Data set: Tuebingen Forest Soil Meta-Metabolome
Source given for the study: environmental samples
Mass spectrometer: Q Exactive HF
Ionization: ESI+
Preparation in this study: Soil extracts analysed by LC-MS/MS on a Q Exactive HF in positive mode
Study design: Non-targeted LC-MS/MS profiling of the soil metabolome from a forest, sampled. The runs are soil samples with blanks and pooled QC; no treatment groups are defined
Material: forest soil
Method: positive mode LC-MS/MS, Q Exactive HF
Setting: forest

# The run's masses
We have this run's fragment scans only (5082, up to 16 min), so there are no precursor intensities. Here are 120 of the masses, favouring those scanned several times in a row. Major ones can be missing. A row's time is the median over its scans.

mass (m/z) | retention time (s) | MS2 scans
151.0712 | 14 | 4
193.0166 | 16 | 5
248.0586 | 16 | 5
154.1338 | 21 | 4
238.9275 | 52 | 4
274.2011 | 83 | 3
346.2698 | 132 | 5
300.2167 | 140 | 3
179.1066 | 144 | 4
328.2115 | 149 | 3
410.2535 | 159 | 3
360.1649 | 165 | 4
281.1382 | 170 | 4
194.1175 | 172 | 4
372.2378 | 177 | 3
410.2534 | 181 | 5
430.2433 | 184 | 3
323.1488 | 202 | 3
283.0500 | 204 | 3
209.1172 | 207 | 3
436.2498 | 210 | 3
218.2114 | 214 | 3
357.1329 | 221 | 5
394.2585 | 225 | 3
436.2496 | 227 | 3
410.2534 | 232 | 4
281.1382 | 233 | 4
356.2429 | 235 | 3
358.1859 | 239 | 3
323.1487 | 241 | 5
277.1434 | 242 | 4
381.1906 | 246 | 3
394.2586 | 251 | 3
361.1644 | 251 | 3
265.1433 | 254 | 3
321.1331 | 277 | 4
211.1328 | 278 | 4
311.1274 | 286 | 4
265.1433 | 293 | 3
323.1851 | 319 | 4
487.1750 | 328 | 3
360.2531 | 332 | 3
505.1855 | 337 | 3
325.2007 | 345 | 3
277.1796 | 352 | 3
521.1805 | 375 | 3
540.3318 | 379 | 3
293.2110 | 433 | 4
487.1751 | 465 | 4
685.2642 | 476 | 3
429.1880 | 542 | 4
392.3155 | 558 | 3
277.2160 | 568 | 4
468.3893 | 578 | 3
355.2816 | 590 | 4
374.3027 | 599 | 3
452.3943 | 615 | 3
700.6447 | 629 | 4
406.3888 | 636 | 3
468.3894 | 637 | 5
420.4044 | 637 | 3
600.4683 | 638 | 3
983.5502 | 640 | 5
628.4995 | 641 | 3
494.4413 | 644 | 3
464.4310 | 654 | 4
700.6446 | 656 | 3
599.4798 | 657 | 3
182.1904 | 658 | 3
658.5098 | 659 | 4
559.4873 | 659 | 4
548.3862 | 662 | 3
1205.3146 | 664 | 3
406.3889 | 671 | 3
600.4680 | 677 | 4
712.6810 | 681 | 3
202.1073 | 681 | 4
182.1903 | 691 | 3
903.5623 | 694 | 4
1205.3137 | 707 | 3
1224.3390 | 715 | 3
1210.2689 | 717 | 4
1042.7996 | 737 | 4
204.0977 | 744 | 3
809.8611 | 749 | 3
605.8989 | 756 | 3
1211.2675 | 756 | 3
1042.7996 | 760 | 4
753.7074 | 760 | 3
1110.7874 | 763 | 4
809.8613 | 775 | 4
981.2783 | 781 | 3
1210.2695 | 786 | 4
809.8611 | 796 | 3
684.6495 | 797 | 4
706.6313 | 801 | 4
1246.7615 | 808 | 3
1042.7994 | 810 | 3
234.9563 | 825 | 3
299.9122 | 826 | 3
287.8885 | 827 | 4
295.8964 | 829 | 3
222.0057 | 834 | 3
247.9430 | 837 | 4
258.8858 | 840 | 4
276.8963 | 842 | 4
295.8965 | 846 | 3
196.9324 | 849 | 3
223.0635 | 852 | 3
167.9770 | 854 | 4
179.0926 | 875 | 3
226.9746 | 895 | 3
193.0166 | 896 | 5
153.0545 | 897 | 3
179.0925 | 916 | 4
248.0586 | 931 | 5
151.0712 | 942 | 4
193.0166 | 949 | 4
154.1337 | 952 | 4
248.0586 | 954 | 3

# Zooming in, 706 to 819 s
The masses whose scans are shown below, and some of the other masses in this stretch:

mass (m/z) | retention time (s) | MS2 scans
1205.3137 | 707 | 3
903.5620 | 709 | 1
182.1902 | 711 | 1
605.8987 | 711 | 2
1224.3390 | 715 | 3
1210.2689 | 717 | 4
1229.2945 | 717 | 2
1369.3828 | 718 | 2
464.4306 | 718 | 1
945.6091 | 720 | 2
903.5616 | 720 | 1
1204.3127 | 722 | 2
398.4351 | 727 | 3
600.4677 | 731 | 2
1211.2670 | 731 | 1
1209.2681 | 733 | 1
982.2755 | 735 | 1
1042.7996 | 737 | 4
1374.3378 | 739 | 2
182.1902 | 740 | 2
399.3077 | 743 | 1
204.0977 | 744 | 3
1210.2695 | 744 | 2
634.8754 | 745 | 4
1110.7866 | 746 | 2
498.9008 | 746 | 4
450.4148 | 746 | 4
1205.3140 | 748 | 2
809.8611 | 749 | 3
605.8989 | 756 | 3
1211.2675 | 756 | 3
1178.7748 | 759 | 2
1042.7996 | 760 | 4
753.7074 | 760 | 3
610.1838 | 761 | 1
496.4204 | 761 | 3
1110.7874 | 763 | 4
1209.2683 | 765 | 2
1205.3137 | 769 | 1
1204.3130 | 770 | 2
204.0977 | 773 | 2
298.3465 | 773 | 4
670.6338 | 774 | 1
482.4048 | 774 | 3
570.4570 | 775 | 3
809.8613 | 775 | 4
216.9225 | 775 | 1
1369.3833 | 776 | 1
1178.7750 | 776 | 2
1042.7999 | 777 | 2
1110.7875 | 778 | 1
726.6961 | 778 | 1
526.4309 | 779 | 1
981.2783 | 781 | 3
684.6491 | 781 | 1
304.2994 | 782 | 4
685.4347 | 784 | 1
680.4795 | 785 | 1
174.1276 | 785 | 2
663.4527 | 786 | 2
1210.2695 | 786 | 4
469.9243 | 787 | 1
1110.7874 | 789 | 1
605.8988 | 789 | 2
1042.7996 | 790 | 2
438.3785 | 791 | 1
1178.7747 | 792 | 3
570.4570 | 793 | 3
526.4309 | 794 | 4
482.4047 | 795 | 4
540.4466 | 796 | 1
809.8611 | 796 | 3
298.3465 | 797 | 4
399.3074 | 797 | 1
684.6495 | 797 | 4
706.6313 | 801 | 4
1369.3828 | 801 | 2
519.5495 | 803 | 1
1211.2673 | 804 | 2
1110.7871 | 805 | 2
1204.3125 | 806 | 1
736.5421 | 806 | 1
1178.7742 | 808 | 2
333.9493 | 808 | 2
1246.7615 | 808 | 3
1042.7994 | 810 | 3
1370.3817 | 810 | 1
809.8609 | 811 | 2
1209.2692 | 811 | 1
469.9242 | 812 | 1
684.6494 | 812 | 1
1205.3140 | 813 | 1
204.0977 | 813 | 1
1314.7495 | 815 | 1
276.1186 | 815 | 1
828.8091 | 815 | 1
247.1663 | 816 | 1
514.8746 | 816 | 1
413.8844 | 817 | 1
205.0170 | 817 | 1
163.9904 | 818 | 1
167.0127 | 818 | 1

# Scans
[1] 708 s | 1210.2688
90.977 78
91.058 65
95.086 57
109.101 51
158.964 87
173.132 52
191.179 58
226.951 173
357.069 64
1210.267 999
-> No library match. No formula scored well. Small ions: 109.101 C8H13+, 95.086 C7H11+.

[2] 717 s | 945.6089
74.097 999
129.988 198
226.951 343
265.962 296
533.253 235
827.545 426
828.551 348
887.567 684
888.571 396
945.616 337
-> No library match. No formula scored well. Small ions: 74.097 C4H12N+.

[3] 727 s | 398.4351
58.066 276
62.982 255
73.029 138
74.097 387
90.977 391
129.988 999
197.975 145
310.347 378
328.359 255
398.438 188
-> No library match. No formula scored well. Small ions: 74.097 C4H12N+, 73.029 C3H5O2+.

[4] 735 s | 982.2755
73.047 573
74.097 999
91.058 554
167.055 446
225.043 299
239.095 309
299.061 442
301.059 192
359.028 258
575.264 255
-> Reads as siloxane background ion.

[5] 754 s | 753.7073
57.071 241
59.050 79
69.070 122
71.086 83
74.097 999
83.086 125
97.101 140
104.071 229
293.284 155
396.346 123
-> Tentative composition C46H93N2O5+. Another ion of the same compound would help confirm this.
Peak formulas, by exact mass: 293.284 = C20H37O+; 104.071 = C4H10NO2+; 97.101 = C7H13+; 83.086 = C6H11+; 74.097 = C4H12N+; 71.086 = C5H11+; 69.070 = C5H9+; 59.050 = C3H7O+; 57.071 = C4H9+

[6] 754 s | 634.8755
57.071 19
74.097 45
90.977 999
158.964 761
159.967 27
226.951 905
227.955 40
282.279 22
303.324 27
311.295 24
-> Reads as salt cluster ion.

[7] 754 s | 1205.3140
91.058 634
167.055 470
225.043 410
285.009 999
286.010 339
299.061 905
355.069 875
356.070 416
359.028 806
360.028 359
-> Reads as siloxane background ion.

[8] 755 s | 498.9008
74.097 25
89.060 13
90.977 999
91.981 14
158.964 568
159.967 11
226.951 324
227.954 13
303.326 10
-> Reads as salt cluster ion.

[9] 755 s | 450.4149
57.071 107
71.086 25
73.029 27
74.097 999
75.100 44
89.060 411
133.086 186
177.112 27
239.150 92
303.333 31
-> Tentative composition C25H56NO5+.
Peak formulas, by exact mass: 57.071 = C4H9+

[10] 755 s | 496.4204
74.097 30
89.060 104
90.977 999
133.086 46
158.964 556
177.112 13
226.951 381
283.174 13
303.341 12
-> Tentative composition C26H58NO7+. Much of the strong signal is not assigned to this ion.

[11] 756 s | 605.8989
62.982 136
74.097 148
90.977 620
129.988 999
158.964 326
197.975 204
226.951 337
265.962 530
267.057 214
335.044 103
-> Reads as inorganic or metal-containing ion.

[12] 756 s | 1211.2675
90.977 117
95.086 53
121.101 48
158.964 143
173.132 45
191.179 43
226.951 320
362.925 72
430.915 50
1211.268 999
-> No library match. No formula scored well. Small ions: 173.132 C13H17+, 95.086 C7H11+.

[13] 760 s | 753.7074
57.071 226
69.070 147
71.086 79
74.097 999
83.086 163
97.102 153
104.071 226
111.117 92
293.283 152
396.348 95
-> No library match. Candidate ion formulas, none certain: C46H93N2O5+ 0.25. Small ions: 111.117 C8H15+, 104.071 C4H10NO2+, 97.102 C7H13+, 83.086 C6H11+, 74.097 C4H12N+.

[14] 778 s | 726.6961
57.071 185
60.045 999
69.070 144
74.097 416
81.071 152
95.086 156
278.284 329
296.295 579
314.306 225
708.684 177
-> Tentative composition C45H92NO5+.
Peak formulas, by exact mass: 314.306 = C19H40NO2+; 296.295 = C19H38NO+; 278.284 = C19H36N+; 95.086 = C7H11+; 81.071 = C6H9+; 74.097 = C4H12N+; 69.070 = C5H9+; 60.045 = C2H6NO+; 57.071 = C4H9+

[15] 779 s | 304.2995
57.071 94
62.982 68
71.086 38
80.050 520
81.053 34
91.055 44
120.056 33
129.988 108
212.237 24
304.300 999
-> Cetylpyridinium, CCCCCCCCCCCCCCCC[n+]1ccccc1 or a close isomer (C21H38N, [M]+).
Peak formulas, by exact mass: 304.300 = precursor; 212.237 = C14H30N+; 91.055 = C7H7+; 80.050 = C5H6N+; 71.086 = C5H11+; 57.071 = C4H9+

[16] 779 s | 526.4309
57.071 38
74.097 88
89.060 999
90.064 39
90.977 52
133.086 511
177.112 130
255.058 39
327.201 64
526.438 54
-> Likely formula C27H56O8 ([M+NH4]+, ion C27H60NO8+). Class: Organooxygen compounds.
Peak formulas, by exact mass: 526.438 = precursor; 327.201 = C14H31O8+
Possible structures for C27H56O8 [M+NH4]+ (probability): 19% CCCCCCCCCCCCCOCCOCCOCCOCCOCCOCCOCCO; 10% CCCCCCCCCCCC(C)OCCOCCOCCOCCOCCOCCOCCO (in silico); 71% none of these

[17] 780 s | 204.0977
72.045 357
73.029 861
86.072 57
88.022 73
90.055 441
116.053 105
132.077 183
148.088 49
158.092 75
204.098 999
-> Tentative composition C7H14N3O4+.
Peak formulas, by exact mass: 204.098 = precursor; 158.092 = C6H12N3O2+; 132.077 = C4H10N3O2+; 90.055 = C3H8NO2+; 86.072 = C3H8N3+; 73.029 = C3H5O2+; 72.045 = C3H6NO+

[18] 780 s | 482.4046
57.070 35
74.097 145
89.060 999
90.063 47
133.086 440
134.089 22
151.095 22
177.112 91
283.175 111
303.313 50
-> Likely formula C25H52O7 ([M+NH4]+, ion C25H56NO7+).
Peak formulas, by exact mass: 283.175 = C12H27O7+
Possible structures for C25H52O7 [M+NH4]+ (probability): 21% CCCCCCCCCCCCCOCCOCCOCCOCCOCCOCCO; 12% CCCCCCCCCCCC(C)OCCOCCOCCOCCOCCOCCO (in silico); 3% CC(C)CCCCCCCCCCOCCOCCOCCOCCOCCOCCO; 64% none of these

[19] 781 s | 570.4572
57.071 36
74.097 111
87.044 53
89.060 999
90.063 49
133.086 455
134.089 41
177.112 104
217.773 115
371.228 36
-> Likely formula C29H60O9 ([M+NH4]+, ion C29H64NO9+).
Peak formulas, by exact mass: 177.112 = C8H17O4+; 89.060 = C4H9O2+; 87.044 = C4H7O2+
Possible structures for C29H60O9 [M+NH4]+ (probability): 26% CCCCCCCCCCCC(C)OCCOCCOCCOCCOCCOCCOCCOCCO; 14% CCCCCCCCCCCCCOCCOCCOCCOCCOCCOCCOCCOCCO; 4% CCCCCCCCCCC(CC)OCCOCCOCCOCCOCCOCCOCCOCCO (in silico); 3% CCCCCCC(CCCCCC)OCCOCCOCCOCCOCCOCCOCCOCCO (in silico); 53% none of these

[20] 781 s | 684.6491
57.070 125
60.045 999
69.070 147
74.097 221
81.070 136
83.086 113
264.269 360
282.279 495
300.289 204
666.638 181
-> Likely formula C42H85NO5 ([M+H]+, ion C42H86NO5+). Class: Sphingolipids.
Peak formulas, by exact mass: 282.279 = C18H36NO+; 264.269 = C18H34N+; 83.086 = C6H11+; 81.070 = C6H9+; 74.097 = C4H12N+; 69.070 = C5H9+; 60.045 = C2H6NO+; 57.070 = C4H9+

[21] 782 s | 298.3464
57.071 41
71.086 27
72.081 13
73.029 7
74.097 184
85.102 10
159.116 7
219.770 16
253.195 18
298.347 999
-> Ion formula C20H44N+; adduct and structure open.
Peak formulas, by exact mass: 298.347 = precursor; 85.102 = C6H13+; 74.097 = C4H12N+; 72.081 = C4H10N+; 71.086 = C5H11+; 57.071 = C4H9+

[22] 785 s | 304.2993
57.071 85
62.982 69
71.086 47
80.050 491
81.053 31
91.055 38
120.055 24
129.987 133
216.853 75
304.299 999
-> Cetylpyridinium, CCCCCCCCCCCCCCCC[n+]1ccccc1 or a close isomer (C21H38N, [M]+).
Peak formulas, by exact mass: 304.299 = precursor; 91.055 = C7H7+; 80.050 = C5H6N+; 71.086 = C5H11+; 57.071 = C4H9+

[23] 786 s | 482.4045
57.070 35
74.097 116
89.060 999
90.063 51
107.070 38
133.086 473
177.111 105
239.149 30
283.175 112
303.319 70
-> Likely formula C25H52O7 ([M+NH4]+, ion C25H56NO7+).
Peak formulas, by exact mass: 283.175 = C12H27O7+
Possible structures for C25H52O7 [M+NH4]+ (probability): 21% CCCCCCCCCCCCCOCCOCCOCCOCCOCCOCCO; 12% CCCCCCCCCCCC(C)OCCOCCOCCOCCOCCOCCO (in silico); 3% CC(C)CCCCCCCCCCOCCOCCOCCOCCOCCOCCO; 64% none of these

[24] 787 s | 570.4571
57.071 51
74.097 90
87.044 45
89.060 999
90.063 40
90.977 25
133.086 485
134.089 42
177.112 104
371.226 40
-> Likely formula C29H60O9 ([M+NH4]+, ion C29H64NO9+).
Peak formulas, by exact mass: 177.112 = C8H17O4+; 89.060 = C4H9O2+; 87.044 = C4H7O2+; 57.071 = C4H9+
Possible structures for C29H60O9 [M+NH4]+ (probability): 26% CCCCCCCCCCCC(C)OCCOCCOCCOCCOCCOCCOCCOCCO; 14% CCCCCCCCCCCCCOCCOCCOCCOCCOCCOCCOCCOCCO; 4% CCCCCCCCCCC(CC)OCCOCCOCCOCCOCCOCCOCCOCCO (in silico); 3% CCCCCCC(CCCCCC)OCCOCCOCCOCCOCCOCCOCCOCCO (in silico); 53% none of these

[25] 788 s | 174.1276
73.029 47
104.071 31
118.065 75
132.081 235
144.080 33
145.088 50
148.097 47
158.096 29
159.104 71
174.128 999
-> Likely formula C12H15N ([M+H]+, ion C12H16N+).
Peak formulas, by exact mass: 174.128 = precursor; 159.104 = C11H13N+•; 158.096 = C11H12N+; 144.080 = C10H10N+; 132.081 = C9H10N+; 118.065 = C8H8N+
Possible structures for C12H15N [M+H]+ (probability): 43% 2,2,4-Trimethyl-1,2-dihydroquinoline, CC1=CC(C)(C)Nc2ccccc21; 5% 4-methyl-N-phenylpent-4-en-2-imine, C=C(C)CC(C)=Nc1ccccc1; 52% none of these

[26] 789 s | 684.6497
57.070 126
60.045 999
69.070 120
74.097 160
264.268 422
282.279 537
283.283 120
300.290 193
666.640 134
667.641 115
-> Likely formula C42H85NO5 ([M+H]+, ion C42H86NO5+).
Peak formulas, by exact mass: 666.640 = C42H84NO4+; 300.290 = C18H38NO2+; 282.279 = C18H36NO+; 264.268 = C18H34N+; 74.097 = C4H12N+; 69.070 = C5H9+; 60.045 = C2H6NO+; 57.070 = C4H9+

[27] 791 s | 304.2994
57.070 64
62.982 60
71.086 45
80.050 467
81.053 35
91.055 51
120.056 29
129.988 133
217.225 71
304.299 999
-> Cetylpyridinium, CCCCCCCCCCCCCCCC[n+]1ccccc1 or a close isomer (C21H38N, [M]+).
Peak formulas, by exact mass: 304.299 = precursor; 91.055 = C7H7+; 80.050 = C5H6N+; 71.086 = C5H11+; 57.070 = C4H9+

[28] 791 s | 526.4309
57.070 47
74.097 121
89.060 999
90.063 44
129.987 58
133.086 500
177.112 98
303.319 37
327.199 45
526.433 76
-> Likely formula C27H56O8 ([M+NH4]+, ion C27H60NO8+).
Peak formulas, by exact mass: 526.433 = precursor; 57.070 = C4H9+
Possible structures for C27H56O8 [M+NH4]+ (probability): 19% CCCCCCCCCCCCCOCCOCCOCCOCCOCCOCCOCCO; 10% CCCCCCCCCCCC(C)OCCOCCOCCOCCOCCOCCOCCO (in silico); 71% none of these

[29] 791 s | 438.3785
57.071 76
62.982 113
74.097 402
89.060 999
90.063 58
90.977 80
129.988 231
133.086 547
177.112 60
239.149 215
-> Ion formula C23H52NO6+; adduct and structure open. Class: Organooxygen compounds.
Peak formulas, by exact mass: 239.149 = C10H23O6+; 57.071 = C4H9+

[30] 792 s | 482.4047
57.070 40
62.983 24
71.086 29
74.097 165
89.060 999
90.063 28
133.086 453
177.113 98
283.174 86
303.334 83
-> Likely formula C25H52O7 ([M+NH4]+, ion C25H56NO7+). Class: Organooxygen compounds.
Peak formulas, by exact mass: 57.070 = C4H9+
Possible structures for C25H52O7 [M+NH4]+ (probability): 21% CCCCCCCCCCCCCOCCOCCOCCOCCOCCOCCO; 12% CCCCCCCCCCCC(C)OCCOCCOCCOCCOCCOCCO (in silico); 3% CC(C)CCCCCCCCCCOCCOCCOCCOCCOCCOCCO; 64% none of these

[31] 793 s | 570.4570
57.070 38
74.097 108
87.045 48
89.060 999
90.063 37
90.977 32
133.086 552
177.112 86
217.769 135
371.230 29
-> Likely formula C29H60O9 ([M+NH4]+, ion C29H64NO9+).
Peak formulas, by exact mass: 177.112 = C8H17O4+; 89.060 = C4H9O2+; 87.045 = C4H7O2+
Possible structures for C29H60O9 [M+NH4]+ (probability): 26% CCCCCCCCCCCC(C)OCCOCCOCCOCCOCCOCCOCCOCCO; 14% CCCCCCCCCCCCCOCCOCCOCCOCCOCCOCCOCCOCCO; 4% CCCCCCCCCCC(CC)OCCOCCOCCOCCOCCOCCOCCOCCO (in silico); 3% CCCCCCC(CCCCCC)OCCOCCOCCOCCOCCOCCOCCOCCO (in silico); 53% none of these

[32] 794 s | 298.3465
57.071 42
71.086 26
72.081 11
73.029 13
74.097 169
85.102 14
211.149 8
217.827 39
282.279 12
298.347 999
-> Ion formula C20H44N+; adduct and structure open.
Peak formulas, by exact mass: 298.347 = precursor; 85.102 = C6H13+; 74.097 = C4H12N+; 72.081 = C4H10N+; 71.086 = C5H11+; 57.071 = C4H9+

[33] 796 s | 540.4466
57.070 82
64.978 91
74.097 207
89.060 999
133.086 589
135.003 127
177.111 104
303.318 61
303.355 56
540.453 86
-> Ion formula C28H62NO8+; adduct and structure open.
Peak formulas, by exact mass: 540.453 = precursor; 57.070 = C4H9+

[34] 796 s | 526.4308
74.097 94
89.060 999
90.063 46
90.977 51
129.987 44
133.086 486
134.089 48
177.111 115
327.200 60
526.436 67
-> Likely formula C27H56O8 ([M+NH4]+, ion C27H60NO8+).
Possible structures for C27H56O8 [M+NH4]+ (probability): 19% CCCCCCCCCCCCCOCCOCCOCCOCCOCCOCCOCCO; 10% CCCCCCCCCCCC(C)OCCOCCOCCOCCOCCOCCOCCO (in silico); 71% none of these

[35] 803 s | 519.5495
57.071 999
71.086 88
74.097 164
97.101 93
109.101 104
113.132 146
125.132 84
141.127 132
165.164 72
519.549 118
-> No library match. No formula scored well. Small ions: 165.164 C12H21+, 141.127 C9H17O+, 125.132 C9H17+, 113.132 C8H17+, 109.101 C8H13+, 97.101 C7H13+, 74.097 C4H12N+, 71.086 C5H11+.

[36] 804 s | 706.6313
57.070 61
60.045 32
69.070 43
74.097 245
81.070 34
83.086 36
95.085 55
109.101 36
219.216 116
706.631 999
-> This mass peaks at the same time as that of scan 26, and the two masses fit one molecule, C42H85NO5, as [M+H]+ there and [M+Na]+ here. Likely the lipid Cer 42:0;O4 (C42H85NO5, [M+Na]+). Another ion of the same compound would help confirm this.
Peak formulas, by exact mass: 706.631 = precursor; 109.101 = C8H13+; 95.085 = C7H11+; 83.086 = C6H11+; 81.070 = C6H9+; 74.097 = C4H12N+; 69.070 = C5H9+; 60.045 = C2H6NO+; 57.070 = C4H9+

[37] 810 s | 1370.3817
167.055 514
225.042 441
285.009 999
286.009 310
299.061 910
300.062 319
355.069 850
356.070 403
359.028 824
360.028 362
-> Reads as siloxane background ion.

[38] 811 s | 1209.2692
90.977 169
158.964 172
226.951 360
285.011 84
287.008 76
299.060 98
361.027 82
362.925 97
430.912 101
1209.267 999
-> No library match. No formula scored well.

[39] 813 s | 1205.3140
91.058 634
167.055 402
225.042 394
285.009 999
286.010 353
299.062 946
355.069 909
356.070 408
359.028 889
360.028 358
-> Reads as siloxane background ion.

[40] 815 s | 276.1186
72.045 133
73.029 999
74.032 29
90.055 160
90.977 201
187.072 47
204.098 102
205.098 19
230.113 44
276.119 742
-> C10H18N3O6+ fits the precursor's mass; [M+H]+ of C10H17N3O6. Structure not assigned.
Peak formulas, by exact mass: 276.119 = precursor; 230.113 = C9H16N3O4+; 204.098 = C7H14N3O4+; 187.072 = C7H11N2O4+; 90.055 = C3H8NO2+; 73.029 = C3H5O2+; 72.045 = C3H6NO+

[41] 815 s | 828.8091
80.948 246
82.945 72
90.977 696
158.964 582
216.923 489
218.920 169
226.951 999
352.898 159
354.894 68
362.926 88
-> Probably not a sample metabolite as such: salt cluster ion, C11H11O22ClNa13+.

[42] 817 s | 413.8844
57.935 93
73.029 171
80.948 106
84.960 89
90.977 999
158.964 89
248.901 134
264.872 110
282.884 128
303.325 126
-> Reads as inorganic or metal-containing ion.

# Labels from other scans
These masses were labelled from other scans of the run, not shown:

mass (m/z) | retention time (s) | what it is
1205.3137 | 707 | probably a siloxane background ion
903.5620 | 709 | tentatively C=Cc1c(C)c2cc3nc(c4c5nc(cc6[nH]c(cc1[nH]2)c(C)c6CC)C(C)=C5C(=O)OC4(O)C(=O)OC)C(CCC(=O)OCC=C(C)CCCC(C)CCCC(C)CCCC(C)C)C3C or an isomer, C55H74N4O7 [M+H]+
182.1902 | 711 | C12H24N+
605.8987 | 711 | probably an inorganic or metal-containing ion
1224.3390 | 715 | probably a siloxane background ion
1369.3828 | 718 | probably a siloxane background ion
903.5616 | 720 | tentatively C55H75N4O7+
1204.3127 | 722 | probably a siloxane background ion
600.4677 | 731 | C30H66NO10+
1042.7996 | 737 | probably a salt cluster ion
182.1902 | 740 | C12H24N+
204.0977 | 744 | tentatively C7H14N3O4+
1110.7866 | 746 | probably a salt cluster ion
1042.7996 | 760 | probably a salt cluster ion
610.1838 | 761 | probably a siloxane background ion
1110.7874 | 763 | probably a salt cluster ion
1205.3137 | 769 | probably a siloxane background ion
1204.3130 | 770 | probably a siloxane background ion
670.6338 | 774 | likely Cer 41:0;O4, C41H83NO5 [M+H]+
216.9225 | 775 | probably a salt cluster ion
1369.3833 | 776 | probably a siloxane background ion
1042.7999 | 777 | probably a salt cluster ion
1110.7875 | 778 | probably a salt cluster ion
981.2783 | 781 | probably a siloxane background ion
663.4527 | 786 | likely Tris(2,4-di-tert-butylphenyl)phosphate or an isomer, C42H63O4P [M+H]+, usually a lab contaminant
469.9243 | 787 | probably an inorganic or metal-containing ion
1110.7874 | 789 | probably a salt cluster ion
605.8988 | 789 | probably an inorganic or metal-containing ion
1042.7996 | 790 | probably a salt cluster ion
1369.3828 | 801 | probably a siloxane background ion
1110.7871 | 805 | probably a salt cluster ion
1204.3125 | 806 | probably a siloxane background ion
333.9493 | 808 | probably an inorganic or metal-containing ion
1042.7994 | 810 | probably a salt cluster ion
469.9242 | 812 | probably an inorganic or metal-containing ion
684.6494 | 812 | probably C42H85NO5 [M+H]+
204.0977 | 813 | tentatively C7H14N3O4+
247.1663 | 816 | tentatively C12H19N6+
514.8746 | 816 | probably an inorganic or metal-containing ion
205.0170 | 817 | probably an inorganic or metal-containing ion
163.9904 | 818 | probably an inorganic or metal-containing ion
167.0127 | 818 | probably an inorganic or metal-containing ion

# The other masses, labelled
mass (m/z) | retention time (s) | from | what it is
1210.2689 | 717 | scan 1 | not assigned
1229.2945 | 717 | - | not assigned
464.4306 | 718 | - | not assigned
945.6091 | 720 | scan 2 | not assigned
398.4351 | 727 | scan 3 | not assigned
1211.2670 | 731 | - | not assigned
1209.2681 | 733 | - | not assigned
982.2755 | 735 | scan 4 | probably a siloxane background ion
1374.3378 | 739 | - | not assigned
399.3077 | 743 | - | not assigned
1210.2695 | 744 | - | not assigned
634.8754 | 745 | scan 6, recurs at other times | probably a salt cluster ion (perhaps background, or a peak's tail)
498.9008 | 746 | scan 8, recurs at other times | probably a salt cluster ion (perhaps background, or a peak's tail)
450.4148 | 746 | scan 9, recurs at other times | tentatively C25H56NO5+ (perhaps background, or a peak's tail)
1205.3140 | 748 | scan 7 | probably a siloxane background ion
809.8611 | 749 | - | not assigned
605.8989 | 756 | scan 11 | probably an inorganic or metal-containing ion
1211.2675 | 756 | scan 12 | not assigned
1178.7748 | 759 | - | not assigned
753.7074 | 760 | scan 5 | tentatively C46H93N2O5+
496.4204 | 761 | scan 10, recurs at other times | tentatively C26H58NO7+ (the spectrum may be mixed) (perhaps background, or a peak's tail)
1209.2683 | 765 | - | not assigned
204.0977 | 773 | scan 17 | tentatively C7H14N3O4+
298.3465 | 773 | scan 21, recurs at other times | C20H44N+ (perhaps background, or a peak's tail)
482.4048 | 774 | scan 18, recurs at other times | probably C25H52O7 [M+NH4]+ (perhaps background, or a peak's tail)
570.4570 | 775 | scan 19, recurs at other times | probably C29H60O9 [M+NH4]+ (perhaps background, or a peak's tail)
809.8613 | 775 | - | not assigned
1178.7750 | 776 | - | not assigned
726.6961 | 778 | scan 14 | tentatively C45H92NO5+
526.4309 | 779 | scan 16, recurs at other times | probably C27H56O8 [M+NH4]+ (perhaps background, or a peak's tail)
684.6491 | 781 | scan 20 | probably C42H85NO5 [M+H]+
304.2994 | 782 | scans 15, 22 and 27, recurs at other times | Cetylpyridinium or an isomer, C21H38N [M]+, usually a lab contaminant (perhaps background, or a peak's tail)
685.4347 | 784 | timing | probably [M+Na]+ of the molecule that gives 663.4527 (likely Tris(2,4-di-tert-butylphenyl)phosphate or an isomer), usually a lab contaminant
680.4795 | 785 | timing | probably [M+NH4]+ of the molecule that gives 663.4527 (likely Tris(2,4-di-tert-butylphenyl)phosphate or an isomer), usually a lab contaminant
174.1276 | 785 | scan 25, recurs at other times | probably C12H15N [M+H]+ (perhaps background, or a peak's tail)
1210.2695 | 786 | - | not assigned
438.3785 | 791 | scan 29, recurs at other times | C23H52NO6+ (perhaps background, or a peak's tail)
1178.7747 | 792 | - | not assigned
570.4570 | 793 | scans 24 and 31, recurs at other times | probably C29H60O9 [M+NH4]+ (perhaps background, or a peak's tail)
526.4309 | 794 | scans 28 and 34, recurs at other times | probably C27H56O8 [M+NH4]+ (perhaps background, or a peak's tail)
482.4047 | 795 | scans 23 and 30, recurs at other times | probably C25H52O7 [M+NH4]+ (perhaps background, or a peak's tail)
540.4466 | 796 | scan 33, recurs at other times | C28H62NO8+ (perhaps background, or a peak's tail)
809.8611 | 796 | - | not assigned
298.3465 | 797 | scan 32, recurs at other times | C20H44N+ (perhaps background, or a peak's tail)
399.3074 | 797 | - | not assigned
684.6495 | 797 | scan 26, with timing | probably [M+H]+ of the molecule that gives 706.6313 (likely Cer 42:0;O4)
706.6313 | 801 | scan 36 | likely Cer 42:0;O4, C42H85NO5 [M+Na]+
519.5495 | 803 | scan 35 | not assigned
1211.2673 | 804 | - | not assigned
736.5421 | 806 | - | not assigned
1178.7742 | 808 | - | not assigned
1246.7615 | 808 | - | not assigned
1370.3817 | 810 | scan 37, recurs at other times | probably a siloxane background ion (perhaps background, or a peak's tail)
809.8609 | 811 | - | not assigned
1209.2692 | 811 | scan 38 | not assigned
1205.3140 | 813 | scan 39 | probably a siloxane background ion
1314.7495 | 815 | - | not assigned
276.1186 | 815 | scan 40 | probably C10H17N3O6 [M+H]+
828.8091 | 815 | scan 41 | probably a salt cluster ion
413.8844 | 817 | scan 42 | probably an inorganic or metal-containing ion

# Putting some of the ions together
- At 786 s, 3 masses probably come from one molecule, likely Tris(2,4-di-tert-butylphenyl)phosphate or an isomer (C42H63O4P), usually a lab contaminant: 663.4527 [M+H]+, 685.4347 [M+Na]+ and 680.4795 [M+NH4]+.
- At 801 s, 2 masses probably come from one molecule, likely Cer 42:0;O4 (C42H85NO5): 706.6313 [M+Na]+ and 684.6495 [M+H]+.